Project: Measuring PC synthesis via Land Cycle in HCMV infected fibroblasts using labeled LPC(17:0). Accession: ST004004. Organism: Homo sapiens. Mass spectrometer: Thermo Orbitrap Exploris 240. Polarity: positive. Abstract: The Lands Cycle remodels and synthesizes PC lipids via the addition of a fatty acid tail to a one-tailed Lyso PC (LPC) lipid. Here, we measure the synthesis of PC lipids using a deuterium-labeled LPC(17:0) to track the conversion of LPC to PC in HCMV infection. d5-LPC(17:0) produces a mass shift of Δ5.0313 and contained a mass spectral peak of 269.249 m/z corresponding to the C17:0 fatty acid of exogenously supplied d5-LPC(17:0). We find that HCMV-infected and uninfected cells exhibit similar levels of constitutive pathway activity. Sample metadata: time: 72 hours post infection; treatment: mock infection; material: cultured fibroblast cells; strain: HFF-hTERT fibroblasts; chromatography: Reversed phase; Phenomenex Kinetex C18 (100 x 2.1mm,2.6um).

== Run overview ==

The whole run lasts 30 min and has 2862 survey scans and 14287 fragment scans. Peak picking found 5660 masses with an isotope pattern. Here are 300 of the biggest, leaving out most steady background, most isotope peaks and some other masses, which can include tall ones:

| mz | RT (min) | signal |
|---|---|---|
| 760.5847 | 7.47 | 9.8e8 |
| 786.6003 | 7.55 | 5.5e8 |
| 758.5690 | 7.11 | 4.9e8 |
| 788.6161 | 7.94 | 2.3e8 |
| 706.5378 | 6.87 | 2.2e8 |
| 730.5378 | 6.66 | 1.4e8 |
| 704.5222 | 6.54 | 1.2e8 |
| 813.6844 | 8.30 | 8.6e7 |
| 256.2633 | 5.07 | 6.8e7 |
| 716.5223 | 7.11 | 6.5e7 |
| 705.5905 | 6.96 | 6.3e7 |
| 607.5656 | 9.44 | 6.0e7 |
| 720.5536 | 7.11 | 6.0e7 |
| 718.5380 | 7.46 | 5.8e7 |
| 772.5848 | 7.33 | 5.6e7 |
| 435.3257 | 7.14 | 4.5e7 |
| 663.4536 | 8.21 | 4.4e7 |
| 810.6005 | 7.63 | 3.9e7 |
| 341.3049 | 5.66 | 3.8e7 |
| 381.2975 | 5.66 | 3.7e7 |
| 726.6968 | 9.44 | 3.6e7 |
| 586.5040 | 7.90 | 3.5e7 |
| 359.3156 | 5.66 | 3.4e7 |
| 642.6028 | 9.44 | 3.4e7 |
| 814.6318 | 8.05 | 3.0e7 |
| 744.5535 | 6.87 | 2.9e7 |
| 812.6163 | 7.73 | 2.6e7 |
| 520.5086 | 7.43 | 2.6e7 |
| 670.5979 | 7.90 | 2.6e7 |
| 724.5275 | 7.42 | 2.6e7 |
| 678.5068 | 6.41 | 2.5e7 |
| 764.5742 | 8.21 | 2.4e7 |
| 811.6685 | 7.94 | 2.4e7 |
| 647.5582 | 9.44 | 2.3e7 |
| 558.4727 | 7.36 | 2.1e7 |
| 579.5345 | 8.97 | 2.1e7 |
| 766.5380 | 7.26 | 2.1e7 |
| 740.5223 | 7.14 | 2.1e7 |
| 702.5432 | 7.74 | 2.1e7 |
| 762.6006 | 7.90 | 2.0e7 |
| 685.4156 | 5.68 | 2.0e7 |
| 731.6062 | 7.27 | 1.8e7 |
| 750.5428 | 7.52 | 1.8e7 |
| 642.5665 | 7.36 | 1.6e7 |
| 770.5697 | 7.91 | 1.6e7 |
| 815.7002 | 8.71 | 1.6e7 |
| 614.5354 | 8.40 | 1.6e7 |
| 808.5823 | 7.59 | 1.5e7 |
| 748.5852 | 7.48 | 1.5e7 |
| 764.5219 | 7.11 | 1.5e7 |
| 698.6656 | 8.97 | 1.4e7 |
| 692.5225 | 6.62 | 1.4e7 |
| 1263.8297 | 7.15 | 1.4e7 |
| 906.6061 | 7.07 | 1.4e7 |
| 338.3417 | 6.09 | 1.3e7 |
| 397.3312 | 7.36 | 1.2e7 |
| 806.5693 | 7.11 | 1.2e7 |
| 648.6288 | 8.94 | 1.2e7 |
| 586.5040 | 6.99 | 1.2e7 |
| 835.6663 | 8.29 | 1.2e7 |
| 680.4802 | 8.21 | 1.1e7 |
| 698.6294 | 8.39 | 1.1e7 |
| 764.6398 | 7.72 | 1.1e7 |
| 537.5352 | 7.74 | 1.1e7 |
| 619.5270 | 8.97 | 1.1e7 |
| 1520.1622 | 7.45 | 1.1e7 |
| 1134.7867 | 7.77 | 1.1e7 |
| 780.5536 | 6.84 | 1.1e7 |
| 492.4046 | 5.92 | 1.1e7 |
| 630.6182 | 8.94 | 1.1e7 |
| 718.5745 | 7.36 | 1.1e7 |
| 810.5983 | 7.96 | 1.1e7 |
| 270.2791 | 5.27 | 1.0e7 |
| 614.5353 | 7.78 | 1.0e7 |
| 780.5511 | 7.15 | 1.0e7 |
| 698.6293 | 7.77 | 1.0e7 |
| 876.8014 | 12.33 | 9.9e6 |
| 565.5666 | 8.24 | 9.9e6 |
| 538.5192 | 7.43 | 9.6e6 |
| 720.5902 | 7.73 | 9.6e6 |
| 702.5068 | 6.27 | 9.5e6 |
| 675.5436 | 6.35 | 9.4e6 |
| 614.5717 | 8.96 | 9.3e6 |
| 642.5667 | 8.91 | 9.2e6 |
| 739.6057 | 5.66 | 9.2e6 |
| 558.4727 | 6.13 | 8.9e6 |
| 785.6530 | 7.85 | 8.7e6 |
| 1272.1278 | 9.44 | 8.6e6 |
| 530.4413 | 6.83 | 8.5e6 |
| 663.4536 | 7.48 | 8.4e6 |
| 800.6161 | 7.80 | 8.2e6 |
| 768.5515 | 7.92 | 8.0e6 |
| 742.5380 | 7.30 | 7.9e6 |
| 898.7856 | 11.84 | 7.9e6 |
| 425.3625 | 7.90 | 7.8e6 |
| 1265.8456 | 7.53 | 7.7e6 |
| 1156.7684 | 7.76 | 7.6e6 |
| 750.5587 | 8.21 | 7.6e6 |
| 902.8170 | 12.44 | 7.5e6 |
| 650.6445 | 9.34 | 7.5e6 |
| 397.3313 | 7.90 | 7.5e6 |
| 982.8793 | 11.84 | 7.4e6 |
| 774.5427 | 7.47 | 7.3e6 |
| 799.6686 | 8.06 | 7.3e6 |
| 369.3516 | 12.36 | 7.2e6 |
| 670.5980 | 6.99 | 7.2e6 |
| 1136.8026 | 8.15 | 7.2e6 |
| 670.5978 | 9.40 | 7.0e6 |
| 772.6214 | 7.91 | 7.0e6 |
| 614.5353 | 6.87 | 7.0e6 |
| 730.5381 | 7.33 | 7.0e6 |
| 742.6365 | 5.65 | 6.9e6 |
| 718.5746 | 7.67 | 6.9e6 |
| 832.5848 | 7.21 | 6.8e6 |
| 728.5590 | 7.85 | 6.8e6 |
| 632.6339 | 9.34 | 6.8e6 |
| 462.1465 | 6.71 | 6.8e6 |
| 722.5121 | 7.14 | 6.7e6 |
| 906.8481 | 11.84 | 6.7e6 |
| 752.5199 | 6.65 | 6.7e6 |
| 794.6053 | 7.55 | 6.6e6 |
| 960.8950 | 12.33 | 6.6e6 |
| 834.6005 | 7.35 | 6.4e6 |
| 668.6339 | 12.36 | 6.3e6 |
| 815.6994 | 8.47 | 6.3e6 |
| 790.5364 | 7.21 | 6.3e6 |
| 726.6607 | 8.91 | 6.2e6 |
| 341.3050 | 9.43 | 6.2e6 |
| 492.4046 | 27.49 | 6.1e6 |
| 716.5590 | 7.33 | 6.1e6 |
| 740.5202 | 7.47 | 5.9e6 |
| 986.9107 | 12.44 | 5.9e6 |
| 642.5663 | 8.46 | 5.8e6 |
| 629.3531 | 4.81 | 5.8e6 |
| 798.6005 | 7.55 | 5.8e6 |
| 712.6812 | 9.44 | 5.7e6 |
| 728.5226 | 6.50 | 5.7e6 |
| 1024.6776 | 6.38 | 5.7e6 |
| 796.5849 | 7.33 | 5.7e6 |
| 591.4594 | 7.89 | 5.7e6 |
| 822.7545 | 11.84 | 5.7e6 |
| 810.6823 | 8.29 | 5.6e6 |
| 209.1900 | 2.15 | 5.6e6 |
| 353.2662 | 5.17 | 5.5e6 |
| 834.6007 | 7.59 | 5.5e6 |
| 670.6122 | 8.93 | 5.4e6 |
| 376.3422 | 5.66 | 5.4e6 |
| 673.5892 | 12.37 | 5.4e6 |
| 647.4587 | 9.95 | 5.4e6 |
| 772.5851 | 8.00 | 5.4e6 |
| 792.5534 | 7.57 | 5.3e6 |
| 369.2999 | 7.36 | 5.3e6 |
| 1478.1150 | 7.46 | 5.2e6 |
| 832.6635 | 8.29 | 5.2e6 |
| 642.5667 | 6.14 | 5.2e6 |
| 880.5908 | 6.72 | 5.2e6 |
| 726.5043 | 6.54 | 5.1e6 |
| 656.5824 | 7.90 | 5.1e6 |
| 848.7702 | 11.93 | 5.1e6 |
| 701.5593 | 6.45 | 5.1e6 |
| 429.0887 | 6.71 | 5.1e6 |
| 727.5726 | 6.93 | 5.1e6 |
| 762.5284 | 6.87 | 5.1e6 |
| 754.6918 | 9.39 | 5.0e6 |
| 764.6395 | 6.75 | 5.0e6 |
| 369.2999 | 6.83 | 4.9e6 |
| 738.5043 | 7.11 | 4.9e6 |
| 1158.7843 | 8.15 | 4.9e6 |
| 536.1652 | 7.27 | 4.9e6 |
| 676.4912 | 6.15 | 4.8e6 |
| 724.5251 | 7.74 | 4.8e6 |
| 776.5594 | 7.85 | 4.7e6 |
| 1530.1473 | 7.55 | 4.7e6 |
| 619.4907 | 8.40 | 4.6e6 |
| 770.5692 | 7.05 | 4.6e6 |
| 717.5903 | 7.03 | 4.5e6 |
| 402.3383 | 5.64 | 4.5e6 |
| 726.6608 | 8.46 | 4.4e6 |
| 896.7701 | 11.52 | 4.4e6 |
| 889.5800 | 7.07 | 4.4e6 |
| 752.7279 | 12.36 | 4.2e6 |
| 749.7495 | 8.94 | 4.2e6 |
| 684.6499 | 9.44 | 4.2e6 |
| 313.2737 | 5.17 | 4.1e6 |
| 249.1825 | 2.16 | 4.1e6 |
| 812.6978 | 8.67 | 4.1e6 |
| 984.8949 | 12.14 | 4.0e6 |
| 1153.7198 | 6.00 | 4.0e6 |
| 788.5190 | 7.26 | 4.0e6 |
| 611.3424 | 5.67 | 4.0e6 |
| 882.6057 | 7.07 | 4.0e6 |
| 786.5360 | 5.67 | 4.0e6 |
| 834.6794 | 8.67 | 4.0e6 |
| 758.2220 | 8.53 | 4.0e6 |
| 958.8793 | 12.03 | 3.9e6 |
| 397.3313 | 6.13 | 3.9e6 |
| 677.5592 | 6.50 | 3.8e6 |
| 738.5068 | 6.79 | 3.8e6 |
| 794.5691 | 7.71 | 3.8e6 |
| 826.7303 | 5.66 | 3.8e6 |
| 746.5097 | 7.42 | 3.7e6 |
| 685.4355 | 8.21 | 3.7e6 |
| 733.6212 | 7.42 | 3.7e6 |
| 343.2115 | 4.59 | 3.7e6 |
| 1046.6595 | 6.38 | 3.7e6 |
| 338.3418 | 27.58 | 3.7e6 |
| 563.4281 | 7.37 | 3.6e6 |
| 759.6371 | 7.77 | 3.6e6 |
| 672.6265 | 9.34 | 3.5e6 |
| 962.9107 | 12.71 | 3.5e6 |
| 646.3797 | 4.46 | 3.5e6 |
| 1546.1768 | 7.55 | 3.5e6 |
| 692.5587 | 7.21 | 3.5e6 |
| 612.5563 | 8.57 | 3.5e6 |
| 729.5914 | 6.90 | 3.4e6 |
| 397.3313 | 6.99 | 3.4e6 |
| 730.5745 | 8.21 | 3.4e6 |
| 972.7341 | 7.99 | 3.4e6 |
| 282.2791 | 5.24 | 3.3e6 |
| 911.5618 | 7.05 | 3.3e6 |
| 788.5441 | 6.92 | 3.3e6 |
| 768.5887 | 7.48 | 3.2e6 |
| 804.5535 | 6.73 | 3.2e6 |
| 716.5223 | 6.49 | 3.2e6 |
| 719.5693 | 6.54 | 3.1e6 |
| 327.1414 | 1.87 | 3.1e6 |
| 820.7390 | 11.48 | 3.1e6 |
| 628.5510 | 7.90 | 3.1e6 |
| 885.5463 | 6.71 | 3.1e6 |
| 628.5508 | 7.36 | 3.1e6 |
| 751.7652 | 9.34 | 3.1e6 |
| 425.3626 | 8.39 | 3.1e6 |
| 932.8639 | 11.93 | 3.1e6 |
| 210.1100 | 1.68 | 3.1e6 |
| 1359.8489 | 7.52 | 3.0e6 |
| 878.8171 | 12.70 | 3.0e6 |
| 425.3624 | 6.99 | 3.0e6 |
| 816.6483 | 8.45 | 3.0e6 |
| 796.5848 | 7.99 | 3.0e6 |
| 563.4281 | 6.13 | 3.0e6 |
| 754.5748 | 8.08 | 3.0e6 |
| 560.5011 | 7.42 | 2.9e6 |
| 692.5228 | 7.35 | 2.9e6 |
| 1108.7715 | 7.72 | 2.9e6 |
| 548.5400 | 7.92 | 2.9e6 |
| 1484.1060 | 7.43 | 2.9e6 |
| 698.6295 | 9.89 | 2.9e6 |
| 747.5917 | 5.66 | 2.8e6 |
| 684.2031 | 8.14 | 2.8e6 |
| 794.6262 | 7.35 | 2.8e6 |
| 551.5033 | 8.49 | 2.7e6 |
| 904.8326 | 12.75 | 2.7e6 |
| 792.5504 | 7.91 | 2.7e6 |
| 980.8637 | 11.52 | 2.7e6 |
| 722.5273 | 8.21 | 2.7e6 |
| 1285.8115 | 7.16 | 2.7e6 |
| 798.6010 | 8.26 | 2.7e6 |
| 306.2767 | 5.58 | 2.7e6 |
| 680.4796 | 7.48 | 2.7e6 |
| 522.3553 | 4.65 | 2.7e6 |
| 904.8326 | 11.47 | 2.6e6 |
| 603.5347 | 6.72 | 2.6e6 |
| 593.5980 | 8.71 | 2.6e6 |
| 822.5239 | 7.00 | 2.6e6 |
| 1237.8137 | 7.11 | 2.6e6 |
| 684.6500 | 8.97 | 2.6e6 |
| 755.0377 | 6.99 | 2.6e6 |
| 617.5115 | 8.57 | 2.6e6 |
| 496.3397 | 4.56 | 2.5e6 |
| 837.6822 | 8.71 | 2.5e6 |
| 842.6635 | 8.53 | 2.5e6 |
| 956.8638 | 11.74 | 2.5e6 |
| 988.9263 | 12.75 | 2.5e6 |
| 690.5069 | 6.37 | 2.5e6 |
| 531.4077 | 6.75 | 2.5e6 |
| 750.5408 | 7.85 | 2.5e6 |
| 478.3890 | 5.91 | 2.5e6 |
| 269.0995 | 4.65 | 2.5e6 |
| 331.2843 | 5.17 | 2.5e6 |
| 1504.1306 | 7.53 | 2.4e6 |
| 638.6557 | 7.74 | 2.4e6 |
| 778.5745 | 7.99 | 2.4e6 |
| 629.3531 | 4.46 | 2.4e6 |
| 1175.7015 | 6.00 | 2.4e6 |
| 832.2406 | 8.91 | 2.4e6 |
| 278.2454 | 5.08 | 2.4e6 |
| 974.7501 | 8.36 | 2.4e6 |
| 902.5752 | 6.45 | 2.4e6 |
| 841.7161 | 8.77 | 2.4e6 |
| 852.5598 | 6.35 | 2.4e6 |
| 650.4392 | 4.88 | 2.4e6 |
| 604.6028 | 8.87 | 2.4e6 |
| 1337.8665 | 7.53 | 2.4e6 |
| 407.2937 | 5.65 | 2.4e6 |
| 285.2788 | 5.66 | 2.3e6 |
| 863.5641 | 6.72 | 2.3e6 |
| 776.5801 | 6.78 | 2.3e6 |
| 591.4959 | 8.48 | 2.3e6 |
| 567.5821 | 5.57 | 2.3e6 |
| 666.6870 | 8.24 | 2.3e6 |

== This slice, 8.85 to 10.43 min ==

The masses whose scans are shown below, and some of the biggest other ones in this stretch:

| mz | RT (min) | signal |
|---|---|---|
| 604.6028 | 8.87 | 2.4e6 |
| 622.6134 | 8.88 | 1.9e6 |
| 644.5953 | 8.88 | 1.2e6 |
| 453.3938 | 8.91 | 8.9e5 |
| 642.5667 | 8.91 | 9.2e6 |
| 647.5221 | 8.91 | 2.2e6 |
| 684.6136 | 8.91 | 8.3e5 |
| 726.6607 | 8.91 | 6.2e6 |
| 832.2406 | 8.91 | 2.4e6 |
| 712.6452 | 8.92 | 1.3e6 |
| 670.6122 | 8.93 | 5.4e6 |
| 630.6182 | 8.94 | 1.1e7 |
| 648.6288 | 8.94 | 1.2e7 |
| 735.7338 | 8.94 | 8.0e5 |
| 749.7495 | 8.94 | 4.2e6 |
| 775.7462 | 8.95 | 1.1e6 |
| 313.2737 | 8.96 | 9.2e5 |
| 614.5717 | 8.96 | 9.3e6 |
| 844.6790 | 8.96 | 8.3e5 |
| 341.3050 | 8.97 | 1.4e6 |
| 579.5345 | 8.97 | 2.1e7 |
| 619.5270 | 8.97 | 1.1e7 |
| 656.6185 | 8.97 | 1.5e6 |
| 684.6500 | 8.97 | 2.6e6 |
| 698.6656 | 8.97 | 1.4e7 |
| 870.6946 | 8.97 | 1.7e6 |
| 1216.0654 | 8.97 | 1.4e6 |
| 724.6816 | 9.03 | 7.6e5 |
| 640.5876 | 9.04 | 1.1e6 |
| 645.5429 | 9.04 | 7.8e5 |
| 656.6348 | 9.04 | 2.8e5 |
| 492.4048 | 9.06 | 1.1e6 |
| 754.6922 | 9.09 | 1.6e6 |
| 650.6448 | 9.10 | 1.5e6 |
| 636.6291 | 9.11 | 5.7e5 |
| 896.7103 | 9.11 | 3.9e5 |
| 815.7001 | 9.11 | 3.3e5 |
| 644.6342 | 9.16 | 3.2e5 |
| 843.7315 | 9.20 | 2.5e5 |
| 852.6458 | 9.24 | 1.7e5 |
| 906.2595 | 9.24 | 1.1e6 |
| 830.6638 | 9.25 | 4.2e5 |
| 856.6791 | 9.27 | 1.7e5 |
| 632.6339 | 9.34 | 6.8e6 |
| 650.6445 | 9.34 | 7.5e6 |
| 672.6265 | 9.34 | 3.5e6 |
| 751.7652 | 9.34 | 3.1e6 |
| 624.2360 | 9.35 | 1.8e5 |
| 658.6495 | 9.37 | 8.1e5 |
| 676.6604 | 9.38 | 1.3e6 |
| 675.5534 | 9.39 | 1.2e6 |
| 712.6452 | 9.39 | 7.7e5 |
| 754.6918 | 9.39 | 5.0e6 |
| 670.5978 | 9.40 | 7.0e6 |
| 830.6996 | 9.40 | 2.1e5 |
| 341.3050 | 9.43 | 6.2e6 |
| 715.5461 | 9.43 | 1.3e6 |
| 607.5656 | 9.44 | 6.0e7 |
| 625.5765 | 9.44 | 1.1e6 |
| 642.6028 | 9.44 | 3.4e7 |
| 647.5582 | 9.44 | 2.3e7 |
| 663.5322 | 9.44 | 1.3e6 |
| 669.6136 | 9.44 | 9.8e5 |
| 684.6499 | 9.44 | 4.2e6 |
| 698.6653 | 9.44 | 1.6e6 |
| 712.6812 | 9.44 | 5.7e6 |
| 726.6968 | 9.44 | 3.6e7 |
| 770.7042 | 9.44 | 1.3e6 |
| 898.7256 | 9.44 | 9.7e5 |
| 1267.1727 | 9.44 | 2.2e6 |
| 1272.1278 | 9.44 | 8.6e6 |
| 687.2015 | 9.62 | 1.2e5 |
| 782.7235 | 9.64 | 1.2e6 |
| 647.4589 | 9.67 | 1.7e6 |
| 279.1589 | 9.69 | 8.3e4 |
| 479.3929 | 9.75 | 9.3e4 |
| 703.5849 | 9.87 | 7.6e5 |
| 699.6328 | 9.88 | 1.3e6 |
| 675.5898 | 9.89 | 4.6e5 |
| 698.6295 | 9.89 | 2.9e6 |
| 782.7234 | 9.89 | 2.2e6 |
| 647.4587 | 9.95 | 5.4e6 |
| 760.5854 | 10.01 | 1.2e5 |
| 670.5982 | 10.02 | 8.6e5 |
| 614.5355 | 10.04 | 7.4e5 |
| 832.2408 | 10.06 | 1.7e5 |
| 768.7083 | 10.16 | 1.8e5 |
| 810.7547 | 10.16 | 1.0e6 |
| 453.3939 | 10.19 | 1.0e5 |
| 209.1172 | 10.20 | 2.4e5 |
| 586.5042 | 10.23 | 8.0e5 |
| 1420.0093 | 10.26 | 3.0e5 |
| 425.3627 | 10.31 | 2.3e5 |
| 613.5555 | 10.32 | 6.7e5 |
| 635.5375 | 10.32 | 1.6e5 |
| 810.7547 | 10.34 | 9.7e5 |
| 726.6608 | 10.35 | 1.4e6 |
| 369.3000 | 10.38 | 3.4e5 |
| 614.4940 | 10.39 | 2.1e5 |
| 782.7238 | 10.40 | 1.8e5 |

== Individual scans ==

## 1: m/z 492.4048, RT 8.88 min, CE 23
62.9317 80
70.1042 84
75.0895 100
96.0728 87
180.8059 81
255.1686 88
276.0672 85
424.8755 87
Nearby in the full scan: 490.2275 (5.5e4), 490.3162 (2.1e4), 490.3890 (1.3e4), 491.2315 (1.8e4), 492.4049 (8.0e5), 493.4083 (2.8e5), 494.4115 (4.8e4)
Tentative composition C30H54NO4+. This scan alone may not settle the call. Some main peaks are unassigned, so the spectrum may be mixed.

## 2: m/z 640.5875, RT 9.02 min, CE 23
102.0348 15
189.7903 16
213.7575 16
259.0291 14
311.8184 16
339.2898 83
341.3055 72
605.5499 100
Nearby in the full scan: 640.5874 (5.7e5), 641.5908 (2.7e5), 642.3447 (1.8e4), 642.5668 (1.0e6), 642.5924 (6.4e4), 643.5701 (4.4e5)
[M+NH4]+ of DG 18:0_18:1, C39H74O5 (rule-based lipid annotation).
Assigned peaks:
  339.2898: C21H39O3+
  341.3055: C21H41O3+
  605.5499: C39H73O4+

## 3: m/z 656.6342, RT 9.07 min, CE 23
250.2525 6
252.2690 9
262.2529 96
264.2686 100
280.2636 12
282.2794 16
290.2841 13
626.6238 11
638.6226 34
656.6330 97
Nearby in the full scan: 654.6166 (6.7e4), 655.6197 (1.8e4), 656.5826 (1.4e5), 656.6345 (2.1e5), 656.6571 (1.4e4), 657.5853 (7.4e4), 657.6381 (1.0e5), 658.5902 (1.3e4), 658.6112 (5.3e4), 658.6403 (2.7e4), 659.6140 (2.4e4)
Composition C44H82NO2+; not identified further. Estimated probability 0.98.
Assigned peaks:
  250.2525: C17H32N+
  252.2690: C17H34N+
  262.2529: C18H32N+
  264.2686: C18H34N+
  280.2636: C18H34NO+
  282.2794: C18H36NO+
  290.2841: C20H36N+
  626.6238: C43H80NO+
  638.6226: C44H80NO+
  656.6330: C44H82NO2+ (precursor)

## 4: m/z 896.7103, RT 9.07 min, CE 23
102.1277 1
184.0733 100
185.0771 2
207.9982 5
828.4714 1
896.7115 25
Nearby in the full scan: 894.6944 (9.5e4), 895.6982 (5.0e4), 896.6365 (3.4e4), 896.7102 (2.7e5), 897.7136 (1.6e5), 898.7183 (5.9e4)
PC 44:3, C52H98NO8P, [M+H]+; phosphatidylcholine by its class-specific fragments. Only the total of carbons and double bonds is known.
Assigned peaks:
  184.0733: C5H15NO4P+
  896.7115: C52H99NO8P+ (precursor)

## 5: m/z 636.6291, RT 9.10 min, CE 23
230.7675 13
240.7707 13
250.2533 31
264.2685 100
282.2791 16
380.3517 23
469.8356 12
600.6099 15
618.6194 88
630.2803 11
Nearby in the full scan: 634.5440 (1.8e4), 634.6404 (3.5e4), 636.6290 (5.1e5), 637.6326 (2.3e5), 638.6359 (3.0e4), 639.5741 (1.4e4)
Level 3: Cer 41:1;O2 | C41H81NO3 | [M+H]+. Only the total of carbons and double bonds is known.
Assigned peaks:
  250.2533: C17H32N+
  264.2685: C18H34N+
  282.2791: C18H36NO+
  380.3517: C24H46NO2+
  618.6194: C41H80NO2+

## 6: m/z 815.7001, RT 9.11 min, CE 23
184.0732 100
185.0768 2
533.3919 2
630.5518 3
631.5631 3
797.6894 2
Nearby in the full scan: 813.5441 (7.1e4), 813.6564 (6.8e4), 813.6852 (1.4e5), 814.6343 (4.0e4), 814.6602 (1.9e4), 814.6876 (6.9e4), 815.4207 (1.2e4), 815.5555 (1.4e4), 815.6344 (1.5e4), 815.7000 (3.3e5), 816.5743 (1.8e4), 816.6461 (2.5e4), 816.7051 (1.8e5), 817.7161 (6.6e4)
Level 3: SM 42:1;O2 | C47H95N2O6P | [M+H]+. Only the total of carbons and double bonds is known.
Assigned peaks:
  184.0732: C5H15NO4P+

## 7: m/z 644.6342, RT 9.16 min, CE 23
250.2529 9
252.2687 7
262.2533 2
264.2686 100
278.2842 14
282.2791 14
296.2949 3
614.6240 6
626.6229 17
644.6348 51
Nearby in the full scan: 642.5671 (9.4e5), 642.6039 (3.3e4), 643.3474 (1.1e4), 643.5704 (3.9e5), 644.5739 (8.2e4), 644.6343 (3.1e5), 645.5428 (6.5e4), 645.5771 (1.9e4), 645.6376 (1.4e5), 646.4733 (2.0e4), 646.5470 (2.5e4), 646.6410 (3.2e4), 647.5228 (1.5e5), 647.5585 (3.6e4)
Fragments are those of a ceramide. Mass fits Cer 18:1;O2/25:1, C43H83NO3, as [M+H-H2O]+.
Assigned peaks:
  250.2529: C17H32N+
  252.2687: C17H34N+
  264.2686: C18H34N+
  278.2842: C19H36N+
  282.2791: C18H36NO+
  614.6240: C42H80NO+
  626.6229: C43H80NO+
  644.6348: C43H82NO2+ (precursor)

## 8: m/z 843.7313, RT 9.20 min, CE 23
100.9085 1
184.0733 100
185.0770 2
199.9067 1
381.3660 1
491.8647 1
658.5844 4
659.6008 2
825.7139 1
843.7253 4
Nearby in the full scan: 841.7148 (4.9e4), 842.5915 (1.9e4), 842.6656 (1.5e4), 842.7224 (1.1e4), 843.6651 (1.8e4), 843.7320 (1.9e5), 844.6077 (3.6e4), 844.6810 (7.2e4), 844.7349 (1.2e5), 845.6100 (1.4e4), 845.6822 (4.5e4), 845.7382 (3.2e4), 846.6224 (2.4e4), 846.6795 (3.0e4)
Lipid: SM 44:1;O2 (C49H99N2O6P, [M+H]+). Sum composition; the individual chains are not resolved.
Assigned peaks:
  184.0733: C5H15NO4P+
  843.7253: C49H100N2O6P+ (precursor)

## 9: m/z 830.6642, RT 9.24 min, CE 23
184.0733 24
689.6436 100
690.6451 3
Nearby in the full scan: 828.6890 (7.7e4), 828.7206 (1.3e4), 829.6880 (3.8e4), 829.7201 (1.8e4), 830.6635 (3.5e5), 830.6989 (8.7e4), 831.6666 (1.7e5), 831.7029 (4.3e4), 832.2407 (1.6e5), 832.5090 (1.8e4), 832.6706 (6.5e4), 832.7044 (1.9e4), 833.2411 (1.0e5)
Composition C47H93NO8P+; not identified further. Estimated probability 0.99.
Assigned peaks:
  184.0733: C5H15NO4P+
  689.6436: C45H85O4+

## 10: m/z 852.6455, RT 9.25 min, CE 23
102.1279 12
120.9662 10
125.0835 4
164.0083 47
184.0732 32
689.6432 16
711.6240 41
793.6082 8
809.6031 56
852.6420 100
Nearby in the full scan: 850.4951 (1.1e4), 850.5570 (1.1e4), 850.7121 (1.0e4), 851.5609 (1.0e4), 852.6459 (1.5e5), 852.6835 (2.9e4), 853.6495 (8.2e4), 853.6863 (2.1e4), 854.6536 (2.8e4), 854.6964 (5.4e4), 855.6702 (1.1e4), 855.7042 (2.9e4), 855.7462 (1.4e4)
Composition C47H92NNaO8P+; not identified further. Estimated probability 0.90.
Assigned peaks:
  102.1279: C6H16N+
  164.0083: C2H8NNaO4P+
  711.6240: C45H84NaO4+
  809.6031: C45H87NaO8P+
  852.6420: C47H92NNaO8P+ (precursor)

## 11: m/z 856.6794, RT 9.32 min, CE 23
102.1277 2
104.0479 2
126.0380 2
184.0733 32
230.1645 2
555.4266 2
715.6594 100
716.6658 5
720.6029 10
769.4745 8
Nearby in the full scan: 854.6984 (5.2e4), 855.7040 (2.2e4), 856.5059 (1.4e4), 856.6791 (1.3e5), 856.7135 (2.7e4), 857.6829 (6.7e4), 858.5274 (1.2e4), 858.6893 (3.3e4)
Composition C49H95NO8P+; not identified further. Estimated probability 0.99.
Assigned peaks:
  184.0733: C5H15NO4P+
  715.6594: C47H87O4+

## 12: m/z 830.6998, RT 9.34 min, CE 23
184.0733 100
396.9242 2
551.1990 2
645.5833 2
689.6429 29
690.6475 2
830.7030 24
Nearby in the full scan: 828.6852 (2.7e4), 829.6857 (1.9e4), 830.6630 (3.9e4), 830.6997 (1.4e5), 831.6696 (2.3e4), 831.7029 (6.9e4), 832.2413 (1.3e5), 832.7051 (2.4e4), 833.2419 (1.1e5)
[M+H]+ of PC O-40:1, C48H96NO7P (rule-based lipid annotation).
Assigned peaks:
  184.0733: C5H15NO4P+
  689.6429: C45H85O4+
  830.7030: C48H97NO7P+ (precursor)

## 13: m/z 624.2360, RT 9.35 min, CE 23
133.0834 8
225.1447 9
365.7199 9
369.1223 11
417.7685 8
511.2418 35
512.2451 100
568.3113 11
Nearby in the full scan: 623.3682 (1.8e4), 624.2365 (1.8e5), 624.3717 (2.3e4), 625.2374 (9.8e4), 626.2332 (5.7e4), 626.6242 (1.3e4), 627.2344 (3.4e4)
Unknown.

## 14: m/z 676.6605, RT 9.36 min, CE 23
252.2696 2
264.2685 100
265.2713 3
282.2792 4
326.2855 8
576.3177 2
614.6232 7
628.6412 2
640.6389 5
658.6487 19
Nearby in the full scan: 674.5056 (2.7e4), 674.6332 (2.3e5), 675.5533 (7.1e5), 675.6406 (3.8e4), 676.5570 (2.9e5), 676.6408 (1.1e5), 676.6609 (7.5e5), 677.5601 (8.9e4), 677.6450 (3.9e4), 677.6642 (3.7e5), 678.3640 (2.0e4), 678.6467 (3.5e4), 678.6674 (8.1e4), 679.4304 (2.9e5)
Level 3: Cer 18:1;O2/26:1 | C44H85NO3 | [M+H]+.
Assigned peaks:
  264.2685: C18H34N+
  282.2792: C18H36NO+
  614.6232: C42H80NO+
  640.6389: C44H82NO+
  658.6487: C44H84NO2+

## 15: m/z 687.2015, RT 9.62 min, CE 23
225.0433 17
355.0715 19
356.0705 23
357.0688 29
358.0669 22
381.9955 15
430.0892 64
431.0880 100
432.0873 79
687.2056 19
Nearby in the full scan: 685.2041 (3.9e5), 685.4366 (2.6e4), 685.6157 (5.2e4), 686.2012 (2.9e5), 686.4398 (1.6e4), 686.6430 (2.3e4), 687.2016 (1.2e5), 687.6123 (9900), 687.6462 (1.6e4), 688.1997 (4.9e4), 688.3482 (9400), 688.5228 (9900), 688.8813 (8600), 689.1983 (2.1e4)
Unassigned.

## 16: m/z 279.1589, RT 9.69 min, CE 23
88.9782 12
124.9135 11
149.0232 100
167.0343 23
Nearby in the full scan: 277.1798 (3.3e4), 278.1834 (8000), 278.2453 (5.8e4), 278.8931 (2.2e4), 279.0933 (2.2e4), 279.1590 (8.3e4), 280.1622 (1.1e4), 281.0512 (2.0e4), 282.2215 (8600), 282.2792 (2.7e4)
C16H23O4+; most likely C16H22O4 as [M+H]+. No structure assigned. Estimated probability 0.78. Likely class: Benzene and substituted derivatives.
Possible structures for C16H22O4 [M+H]+ (probability):
  0.28 Octyl hydrogen phthalate, CCCCCCCCOC(=O)c1ccccc1C(=O)O
  0.05 Diisobutyl phthalate, CC(C)COC(=O)c1ccccc1C(=O)OCC(C)C
  0.05 Dibutyl phthalate, CCCCOC(=O)c1ccccc1C(=O)OCCCC
  0.62 not listed
Assigned peaks:
  149.0232: C8H5O3+
  167.0343: C8H7O4+

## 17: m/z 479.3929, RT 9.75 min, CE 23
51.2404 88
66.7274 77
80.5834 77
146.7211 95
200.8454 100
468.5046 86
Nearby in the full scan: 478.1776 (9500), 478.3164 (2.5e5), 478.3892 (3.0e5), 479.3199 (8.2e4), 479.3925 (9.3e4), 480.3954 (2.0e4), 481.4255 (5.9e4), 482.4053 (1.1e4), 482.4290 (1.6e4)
Tentative composition C29H52NO4+. The selected precursor is its M+1 isotope peak.

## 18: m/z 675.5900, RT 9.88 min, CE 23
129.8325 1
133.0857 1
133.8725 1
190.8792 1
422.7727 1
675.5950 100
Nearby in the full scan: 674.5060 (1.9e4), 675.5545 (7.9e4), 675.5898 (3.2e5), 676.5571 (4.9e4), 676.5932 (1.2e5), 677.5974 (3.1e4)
Reads as inorganic or metal-containing ion. Estimated probability 0.65.

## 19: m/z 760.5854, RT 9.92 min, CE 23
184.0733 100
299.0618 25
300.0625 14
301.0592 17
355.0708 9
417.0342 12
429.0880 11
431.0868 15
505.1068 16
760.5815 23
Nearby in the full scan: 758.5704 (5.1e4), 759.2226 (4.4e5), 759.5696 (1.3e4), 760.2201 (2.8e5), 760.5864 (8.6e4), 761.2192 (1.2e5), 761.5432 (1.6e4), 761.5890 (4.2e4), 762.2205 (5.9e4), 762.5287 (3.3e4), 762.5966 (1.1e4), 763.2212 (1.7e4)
C42H83NO8P+; most likely C42H82NO8P as [M+H]+. No structure assigned. The spectrum may be mixed.

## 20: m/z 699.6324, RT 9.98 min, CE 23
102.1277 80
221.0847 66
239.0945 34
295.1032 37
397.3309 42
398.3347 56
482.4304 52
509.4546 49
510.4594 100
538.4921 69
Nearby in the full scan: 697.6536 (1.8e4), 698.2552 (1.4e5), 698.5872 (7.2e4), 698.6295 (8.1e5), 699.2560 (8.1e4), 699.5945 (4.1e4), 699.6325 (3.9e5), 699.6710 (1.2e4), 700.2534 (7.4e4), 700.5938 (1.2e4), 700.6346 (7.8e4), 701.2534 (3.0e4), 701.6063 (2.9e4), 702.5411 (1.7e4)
Composition C42H84NO6+; not identified further. The selected precursor is its M+1 isotope peak.

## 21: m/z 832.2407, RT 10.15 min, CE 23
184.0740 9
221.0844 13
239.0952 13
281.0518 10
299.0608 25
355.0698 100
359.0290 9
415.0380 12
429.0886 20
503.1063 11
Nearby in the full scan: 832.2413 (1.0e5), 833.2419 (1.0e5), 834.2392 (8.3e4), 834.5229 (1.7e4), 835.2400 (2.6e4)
Reads as siloxane background ion. Estimated probability 0.95.

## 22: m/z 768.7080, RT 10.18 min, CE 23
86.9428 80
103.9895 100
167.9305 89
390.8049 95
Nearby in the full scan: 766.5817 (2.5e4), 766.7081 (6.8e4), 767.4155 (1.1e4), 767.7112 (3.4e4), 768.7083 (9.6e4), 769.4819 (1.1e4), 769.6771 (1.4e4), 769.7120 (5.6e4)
Tentative composition C47H94NO6+.

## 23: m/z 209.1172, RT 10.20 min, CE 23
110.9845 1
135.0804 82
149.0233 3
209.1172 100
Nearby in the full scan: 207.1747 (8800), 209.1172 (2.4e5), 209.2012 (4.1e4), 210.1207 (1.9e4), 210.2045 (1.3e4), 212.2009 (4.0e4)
Composition C12H17O3+; not identified further. Estimated probability 0.98.
Assigned peaks:
  135.0804: C9H11O+
  209.1172: C12H17O3+ (precursor)

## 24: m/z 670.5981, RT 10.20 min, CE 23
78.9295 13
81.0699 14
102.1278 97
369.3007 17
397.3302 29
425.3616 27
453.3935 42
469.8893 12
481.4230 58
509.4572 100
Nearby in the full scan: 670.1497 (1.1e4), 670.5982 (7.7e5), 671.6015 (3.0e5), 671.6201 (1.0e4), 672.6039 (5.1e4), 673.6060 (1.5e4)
Composition C40H80NO6+; not identified further. Estimated probability 0.99. Likely class: Glycerolipids.
Assigned peaks:
  81.0699: C6H9+
  369.3007: C22H41O4+
  397.3302: C24H45O4+
  425.3616: C26H49O4+
  453.3935: C28H53O4+
  509.4572: C32H61O4+

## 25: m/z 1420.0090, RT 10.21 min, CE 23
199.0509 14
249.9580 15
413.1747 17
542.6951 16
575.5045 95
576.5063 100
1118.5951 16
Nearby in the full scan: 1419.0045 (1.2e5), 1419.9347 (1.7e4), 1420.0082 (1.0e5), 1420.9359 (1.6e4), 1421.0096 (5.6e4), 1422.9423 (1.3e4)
Tentative composition C77H146NO17P2+. The selected precursor is its M+1 isotope peak.

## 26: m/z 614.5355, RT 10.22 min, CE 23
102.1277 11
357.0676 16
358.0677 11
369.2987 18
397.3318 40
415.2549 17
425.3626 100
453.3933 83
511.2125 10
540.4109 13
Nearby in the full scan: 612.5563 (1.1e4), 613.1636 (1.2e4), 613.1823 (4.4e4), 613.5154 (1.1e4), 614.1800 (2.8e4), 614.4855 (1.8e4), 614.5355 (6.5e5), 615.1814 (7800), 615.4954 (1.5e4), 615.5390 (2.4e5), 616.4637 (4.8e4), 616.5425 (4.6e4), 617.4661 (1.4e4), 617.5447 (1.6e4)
C36H72NO6+; most likely C36H68O6 as [M+NH4]+. No structure assigned. Estimated probability 0.97. Likely class: Glycerolipids.
Assigned peaks:
  369.2987: C22H41O4+
  397.3318: C24H45O4+
  425.3626: C26H49O4+
  453.3933: C28H53O4+

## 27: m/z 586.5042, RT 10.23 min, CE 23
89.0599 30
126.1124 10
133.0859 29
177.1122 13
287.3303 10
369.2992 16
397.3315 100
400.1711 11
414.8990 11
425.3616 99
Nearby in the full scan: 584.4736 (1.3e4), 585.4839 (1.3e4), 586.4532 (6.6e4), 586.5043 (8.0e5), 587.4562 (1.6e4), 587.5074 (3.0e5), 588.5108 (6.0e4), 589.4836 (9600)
Tentative composition C34H68NO6+.
Assigned peaks:
  369.2992: C22H41O4+
  397.3315: C24H45O4+
  425.3616: C26H49O4+

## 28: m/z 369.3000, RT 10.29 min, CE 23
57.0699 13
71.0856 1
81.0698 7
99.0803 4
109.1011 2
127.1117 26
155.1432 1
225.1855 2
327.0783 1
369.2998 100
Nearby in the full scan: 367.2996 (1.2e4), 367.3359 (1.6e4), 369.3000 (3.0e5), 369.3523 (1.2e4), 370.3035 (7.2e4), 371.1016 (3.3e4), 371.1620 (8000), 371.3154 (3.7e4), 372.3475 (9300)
Composition C22H41O4+; not identified further. Estimated probability 1.00.
Assigned peaks:
  57.0699: C4H9+
  81.0698: C6H9+
  99.0803: C6H11O+
  109.1011: C8H13+
  127.1117: C8H15O+
  225.1855: C14H25O2+
  369.2998: C22H41O4+ (precursor)

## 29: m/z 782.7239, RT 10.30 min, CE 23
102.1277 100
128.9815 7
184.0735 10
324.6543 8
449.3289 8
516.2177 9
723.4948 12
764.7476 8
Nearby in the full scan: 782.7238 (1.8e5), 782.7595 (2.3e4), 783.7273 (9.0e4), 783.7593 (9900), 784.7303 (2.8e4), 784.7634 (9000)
Composition C48H96NO6+; not identified further. Estimated probability 0.95.
Assigned peaks:
  128.9815: C4HO5+

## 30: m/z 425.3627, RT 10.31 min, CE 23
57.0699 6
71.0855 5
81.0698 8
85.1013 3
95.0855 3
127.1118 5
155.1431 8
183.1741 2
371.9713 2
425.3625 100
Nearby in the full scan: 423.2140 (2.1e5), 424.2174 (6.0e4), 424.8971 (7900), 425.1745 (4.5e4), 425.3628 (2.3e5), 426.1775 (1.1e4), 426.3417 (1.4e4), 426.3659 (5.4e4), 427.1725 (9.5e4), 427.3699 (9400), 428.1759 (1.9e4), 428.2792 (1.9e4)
Composition C26H49O4+; not identified further. Estimated probability 1.00.
Assigned peaks:
  57.0699: C4H9+
  71.0855: C5H11+
  81.0698: C6H9+
  85.1013: C6H13+
  95.0855: C7H11+
  127.1118: C8H15O+
  155.1431: C10H19O+
  183.1741: C12H23O+
  425.3625: C26H49O4+ (precursor)

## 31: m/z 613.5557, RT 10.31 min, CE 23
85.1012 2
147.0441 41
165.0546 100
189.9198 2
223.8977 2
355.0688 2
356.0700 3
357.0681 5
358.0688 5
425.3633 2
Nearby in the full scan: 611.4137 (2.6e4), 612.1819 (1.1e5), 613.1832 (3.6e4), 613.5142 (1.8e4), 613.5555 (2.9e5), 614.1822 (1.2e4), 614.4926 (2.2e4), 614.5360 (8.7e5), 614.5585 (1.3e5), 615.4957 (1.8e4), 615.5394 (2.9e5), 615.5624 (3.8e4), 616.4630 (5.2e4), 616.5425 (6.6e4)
[M+H]+ of C41H72O3; a weak lead is Randilongin, CCCCCCCCCCCCCCCCCCCCCCCCCCCCCCCCOC(=O)C=Cc1ccc(O)cc1 or something close to it. Estimated probability 0.50.
Assigned peaks:
  147.0441: C9H7O2+
  165.0546: C9H9O3+

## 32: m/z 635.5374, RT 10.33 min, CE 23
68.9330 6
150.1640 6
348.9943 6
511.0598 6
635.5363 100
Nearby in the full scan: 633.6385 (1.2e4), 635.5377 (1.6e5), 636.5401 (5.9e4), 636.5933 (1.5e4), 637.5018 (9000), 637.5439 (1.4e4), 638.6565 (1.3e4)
Appears at about the same time as scan 31, and together they fit one molecule, C41H72O3, as [M+H]+ there and [M+Na]+ here. So this ion is probably C41H72NaO3+.

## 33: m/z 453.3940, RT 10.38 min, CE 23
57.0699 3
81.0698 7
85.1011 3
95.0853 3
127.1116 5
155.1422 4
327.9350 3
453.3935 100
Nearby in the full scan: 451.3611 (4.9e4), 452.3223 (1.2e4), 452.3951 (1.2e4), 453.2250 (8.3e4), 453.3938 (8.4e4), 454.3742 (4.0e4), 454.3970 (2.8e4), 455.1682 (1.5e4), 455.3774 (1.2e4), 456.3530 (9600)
Composition C28H53O4+; not identified further. May be an in-source fragment. Estimated probability 0.99.
Assigned peaks:
  57.0699: C4H9+
  81.0698: C6H9+
  85.1011: C6H13+
  95.0853: C7H11+
  127.1116: C8H15O+
  155.1422: C10H19O+
  453.3935: C28H53O4+ (precursor)

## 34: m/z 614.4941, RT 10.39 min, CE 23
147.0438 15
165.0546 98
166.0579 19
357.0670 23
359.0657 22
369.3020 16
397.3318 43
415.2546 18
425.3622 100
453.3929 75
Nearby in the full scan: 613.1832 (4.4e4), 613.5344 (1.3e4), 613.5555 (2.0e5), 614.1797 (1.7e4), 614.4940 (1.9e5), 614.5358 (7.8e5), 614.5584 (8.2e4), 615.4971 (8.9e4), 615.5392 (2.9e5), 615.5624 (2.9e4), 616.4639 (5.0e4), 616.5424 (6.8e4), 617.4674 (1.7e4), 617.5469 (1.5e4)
Unknown. The spectrum may be mixed.

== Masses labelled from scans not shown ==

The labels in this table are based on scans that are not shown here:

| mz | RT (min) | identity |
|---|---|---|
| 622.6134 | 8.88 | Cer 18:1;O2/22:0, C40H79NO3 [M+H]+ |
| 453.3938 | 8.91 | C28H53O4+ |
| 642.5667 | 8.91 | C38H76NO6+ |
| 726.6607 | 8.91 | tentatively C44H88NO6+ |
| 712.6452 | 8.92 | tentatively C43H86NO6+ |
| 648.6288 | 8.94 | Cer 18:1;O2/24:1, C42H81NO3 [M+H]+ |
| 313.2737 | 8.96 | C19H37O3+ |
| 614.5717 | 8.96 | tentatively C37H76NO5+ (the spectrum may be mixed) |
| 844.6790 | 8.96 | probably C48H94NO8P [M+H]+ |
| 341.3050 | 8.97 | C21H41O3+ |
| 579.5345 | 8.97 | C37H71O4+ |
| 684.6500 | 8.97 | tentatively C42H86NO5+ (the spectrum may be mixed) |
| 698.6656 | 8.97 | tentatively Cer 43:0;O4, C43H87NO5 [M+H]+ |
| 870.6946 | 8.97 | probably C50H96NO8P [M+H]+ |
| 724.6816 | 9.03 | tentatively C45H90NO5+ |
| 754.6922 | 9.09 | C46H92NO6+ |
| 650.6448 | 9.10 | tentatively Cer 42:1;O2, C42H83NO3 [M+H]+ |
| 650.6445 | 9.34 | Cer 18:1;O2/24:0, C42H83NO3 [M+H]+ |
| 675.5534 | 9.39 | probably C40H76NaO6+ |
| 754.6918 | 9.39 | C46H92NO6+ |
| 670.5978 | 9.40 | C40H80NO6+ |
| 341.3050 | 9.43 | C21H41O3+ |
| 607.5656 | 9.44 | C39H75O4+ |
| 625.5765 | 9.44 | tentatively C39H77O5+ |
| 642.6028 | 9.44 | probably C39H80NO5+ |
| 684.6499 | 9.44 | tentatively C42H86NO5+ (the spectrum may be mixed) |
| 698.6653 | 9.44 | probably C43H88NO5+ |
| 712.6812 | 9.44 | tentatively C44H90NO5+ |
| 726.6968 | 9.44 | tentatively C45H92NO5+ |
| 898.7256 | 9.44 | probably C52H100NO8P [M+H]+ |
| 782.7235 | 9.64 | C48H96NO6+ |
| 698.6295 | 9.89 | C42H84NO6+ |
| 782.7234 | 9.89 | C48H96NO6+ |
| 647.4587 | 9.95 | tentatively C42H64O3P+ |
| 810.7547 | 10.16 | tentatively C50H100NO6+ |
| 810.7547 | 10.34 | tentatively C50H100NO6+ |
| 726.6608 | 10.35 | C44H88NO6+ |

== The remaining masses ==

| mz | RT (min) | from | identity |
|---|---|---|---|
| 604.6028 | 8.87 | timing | probably [M+H-H2O]+ of the molecule that gives 622.6134 (Cer 18:1;O2/22:0) |
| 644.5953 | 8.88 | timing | probably [M+Na]+ of the molecule that gives 622.6134 (Cer 18:1;O2/22:0) |
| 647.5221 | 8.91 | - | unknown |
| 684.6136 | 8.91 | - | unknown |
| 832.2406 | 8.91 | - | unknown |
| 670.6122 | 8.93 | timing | probably [M+Na]+ of the molecule that gives 648.6288 (Cer 18:1;O2/24:1) |
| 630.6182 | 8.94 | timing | probably [M+H-H2O]+ of the molecule that gives 648.6288 (Cer 18:1;O2/24:1) |
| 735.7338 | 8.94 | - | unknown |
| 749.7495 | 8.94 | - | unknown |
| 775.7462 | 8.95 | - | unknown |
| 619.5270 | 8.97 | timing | probably [M+Na]+ of the molecule that gives 614.5717 (tentatively C37H72O5) |
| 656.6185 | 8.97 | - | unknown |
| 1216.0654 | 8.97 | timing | probably [2M+Na]+ of the molecule that gives 614.5717 (tentatively C37H72O5) |
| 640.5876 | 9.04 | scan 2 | DG 18:0_18:1, C39H74O5 [M+NH4]+ |
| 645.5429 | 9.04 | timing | probably [M+Na]+ of the molecule that gives 640.5876 (DG 18:0_18:1) |
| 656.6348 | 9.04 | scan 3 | C44H82NO2+ |
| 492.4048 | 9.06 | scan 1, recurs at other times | tentatively C30H54NO4+ (the spectrum may be mixed) (perhaps background, or a peak's tail) |
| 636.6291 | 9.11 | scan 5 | Cer 41:1;O2, C41H81NO3 [M+H]+ |
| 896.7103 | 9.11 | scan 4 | PC 44:3, C52H98NO8P [M+H]+ |
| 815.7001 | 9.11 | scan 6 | SM 42:1;O2, C47H95N2O6P [M+H]+ |
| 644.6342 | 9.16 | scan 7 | Cer 18:1;O2/25:1, C43H83NO3 [M+H-H2O]+ |
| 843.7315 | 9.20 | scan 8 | SM 44:1;O2, C49H99N2O6P [M+H]+ |
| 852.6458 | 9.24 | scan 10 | C47H92NNaO8P+ |
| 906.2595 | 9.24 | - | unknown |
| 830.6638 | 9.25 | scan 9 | C47H93NO8P+ |
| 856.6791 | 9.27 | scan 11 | C49H95NO8P+ |
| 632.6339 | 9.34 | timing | probably [M+H-H2O]+ of the molecule that gives 650.6445 (Cer 18:1;O2/24:0) |
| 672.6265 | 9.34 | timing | probably [M+Na]+ of the molecule that gives 650.6445 (Cer 18:1;O2/24:0) |
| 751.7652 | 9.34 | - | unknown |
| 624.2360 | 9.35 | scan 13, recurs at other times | unknown (perhaps background, or a peak's tail) |
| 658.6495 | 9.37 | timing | probably [M+H-H2O]+ of the molecule that gives 676.6604 (Cer 18:1;O2/26:1) |
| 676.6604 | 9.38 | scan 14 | Cer 18:1;O2/26:1, C44H85NO3 [M+H]+ |
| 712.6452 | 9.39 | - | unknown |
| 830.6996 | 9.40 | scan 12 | PC O-40:1, C48H96NO7P [M+H]+ |
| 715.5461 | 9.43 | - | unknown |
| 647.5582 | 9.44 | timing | probably [M+Na]+ of the molecule that gives 642.6028 (C39H76O5) |
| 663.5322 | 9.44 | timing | probably [M+K]+ of the molecule that gives 642.6028 (C39H76O5) |
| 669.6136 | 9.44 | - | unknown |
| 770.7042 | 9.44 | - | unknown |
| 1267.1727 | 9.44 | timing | probably [2M+NH4]+ of the molecule that gives 625.5765 (tentatively C39H76O5) |
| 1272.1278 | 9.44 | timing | probably [2M+Na]+ of the molecule that gives 642.6028 (C39H76O5) |
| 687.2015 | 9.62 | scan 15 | unknown |
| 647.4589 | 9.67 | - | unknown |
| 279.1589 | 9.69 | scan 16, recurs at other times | probably C16H22O4 [M+H]+ (perhaps background, or a peak's tail) |
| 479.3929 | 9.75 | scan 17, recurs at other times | perhaps an isotope peak of C29H52NO4+ (perhaps background, or a peak's tail) |
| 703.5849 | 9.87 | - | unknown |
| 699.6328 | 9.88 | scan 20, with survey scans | probably an isotope peak of 698.6295 |
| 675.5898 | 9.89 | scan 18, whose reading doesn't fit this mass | unknown |
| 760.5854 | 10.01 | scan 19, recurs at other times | probably C42H82NO8P [M+H]+ (the spectrum may be mixed) (perhaps background, or a peak's tail) |
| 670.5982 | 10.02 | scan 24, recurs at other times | C40H80NO6+ (perhaps background, or a peak's tail) |
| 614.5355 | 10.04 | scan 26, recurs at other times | probably C36H68O6 [M+NH4]+ (perhaps background, or a peak's tail) |
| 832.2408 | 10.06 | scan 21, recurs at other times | probably a siloxane background ion (perhaps background, or a peak's tail) |
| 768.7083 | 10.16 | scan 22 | tentatively C47H94NO6+ |
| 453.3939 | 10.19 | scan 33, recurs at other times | C28H53O4+ (perhaps background, or a peak's tail) |
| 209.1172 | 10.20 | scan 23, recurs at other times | C12H17O3+ (perhaps background, or a peak's tail) |
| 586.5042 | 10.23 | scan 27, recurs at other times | tentatively C34H68NO6+ (perhaps background, or a peak's tail) |
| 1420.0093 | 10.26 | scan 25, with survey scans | probably an isotope peak of 1419.0061 |
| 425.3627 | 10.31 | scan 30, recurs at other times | C26H49O4+ (perhaps background, or a peak's tail) |
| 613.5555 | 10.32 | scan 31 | tentatively Randilongin or an isomer, C41H72O3 [M+H]+ |
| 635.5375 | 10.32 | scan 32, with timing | probably [M+Na]+ of the molecule that gives 613.5555 (tentatively Randilongin or an isomer) |
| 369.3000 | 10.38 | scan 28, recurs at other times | C22H41O4+ (perhaps background, or a peak's tail) |
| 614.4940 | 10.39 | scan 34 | unknown |
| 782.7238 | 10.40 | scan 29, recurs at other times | C48H96NO6+ (perhaps background, or a peak's tail) |

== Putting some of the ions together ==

- At 8.88 min, 3 masses probably come from one molecule, Cer 18:1;O2/22:0 (C40H79NO3): 622.6134 [M+H]+, 644.5953 [M+Na]+ and 604.6028 [M+H-H2O]+.
- At 8.94 min, 3 masses probably come from one molecule, Cer 18:1;O2/24:1 (C42H81NO3): 648.6288 [M+H]+, 670.6122 [M+Na]+ and 630.6182 [M+H-H2O]+.
- At 8.96 min, 3 masses probably come from one molecule, C37H72O5: 614.5717 [M+NH4]+, 619.5270 [M+Na]+ and 1216.0654 [2M+Na]+.
- At 9.04 min, 2 masses probably come from one molecule, DG 18:0_18:1 (C39H74O5): 640.5876 [M+NH4]+ and 645.5429 [M+Na]+.
- At 9.34 min, 3 masses probably come from one molecule, Cer 18:1;O2/24:0 (C42H83NO3): 650.6445 [M+H]+, 672.6265 [M+Na]+ and 632.6339 [M+H-H2O]+.
- At 9.38 min, 2 masses probably come from one molecule, Cer 18:1;O2/26:1 (C44H85NO3): 676.6604 [M+H]+ and 658.6495 [M+H-H2O]+.
- At 9.44 min, 4 masses probably come from one molecule, C39H76O5: 642.6028 [M+NH4]+, 647.5582 [M+Na]+, 663.5322 [M+K]+ and 1272.1278 [2M+Na]+.
- At 9.44 min, 2 masses probably come from one molecule, C39H76O5: 625.5765 [M+H]+ and 1267.1727 [2M+NH4]+.
- At 10.32 min, 2 masses probably come from one molecule, tentatively Randilongin or an isomer (C41H72O3): 613.5555 [M+H]+ and 635.5375 [M+Na]+.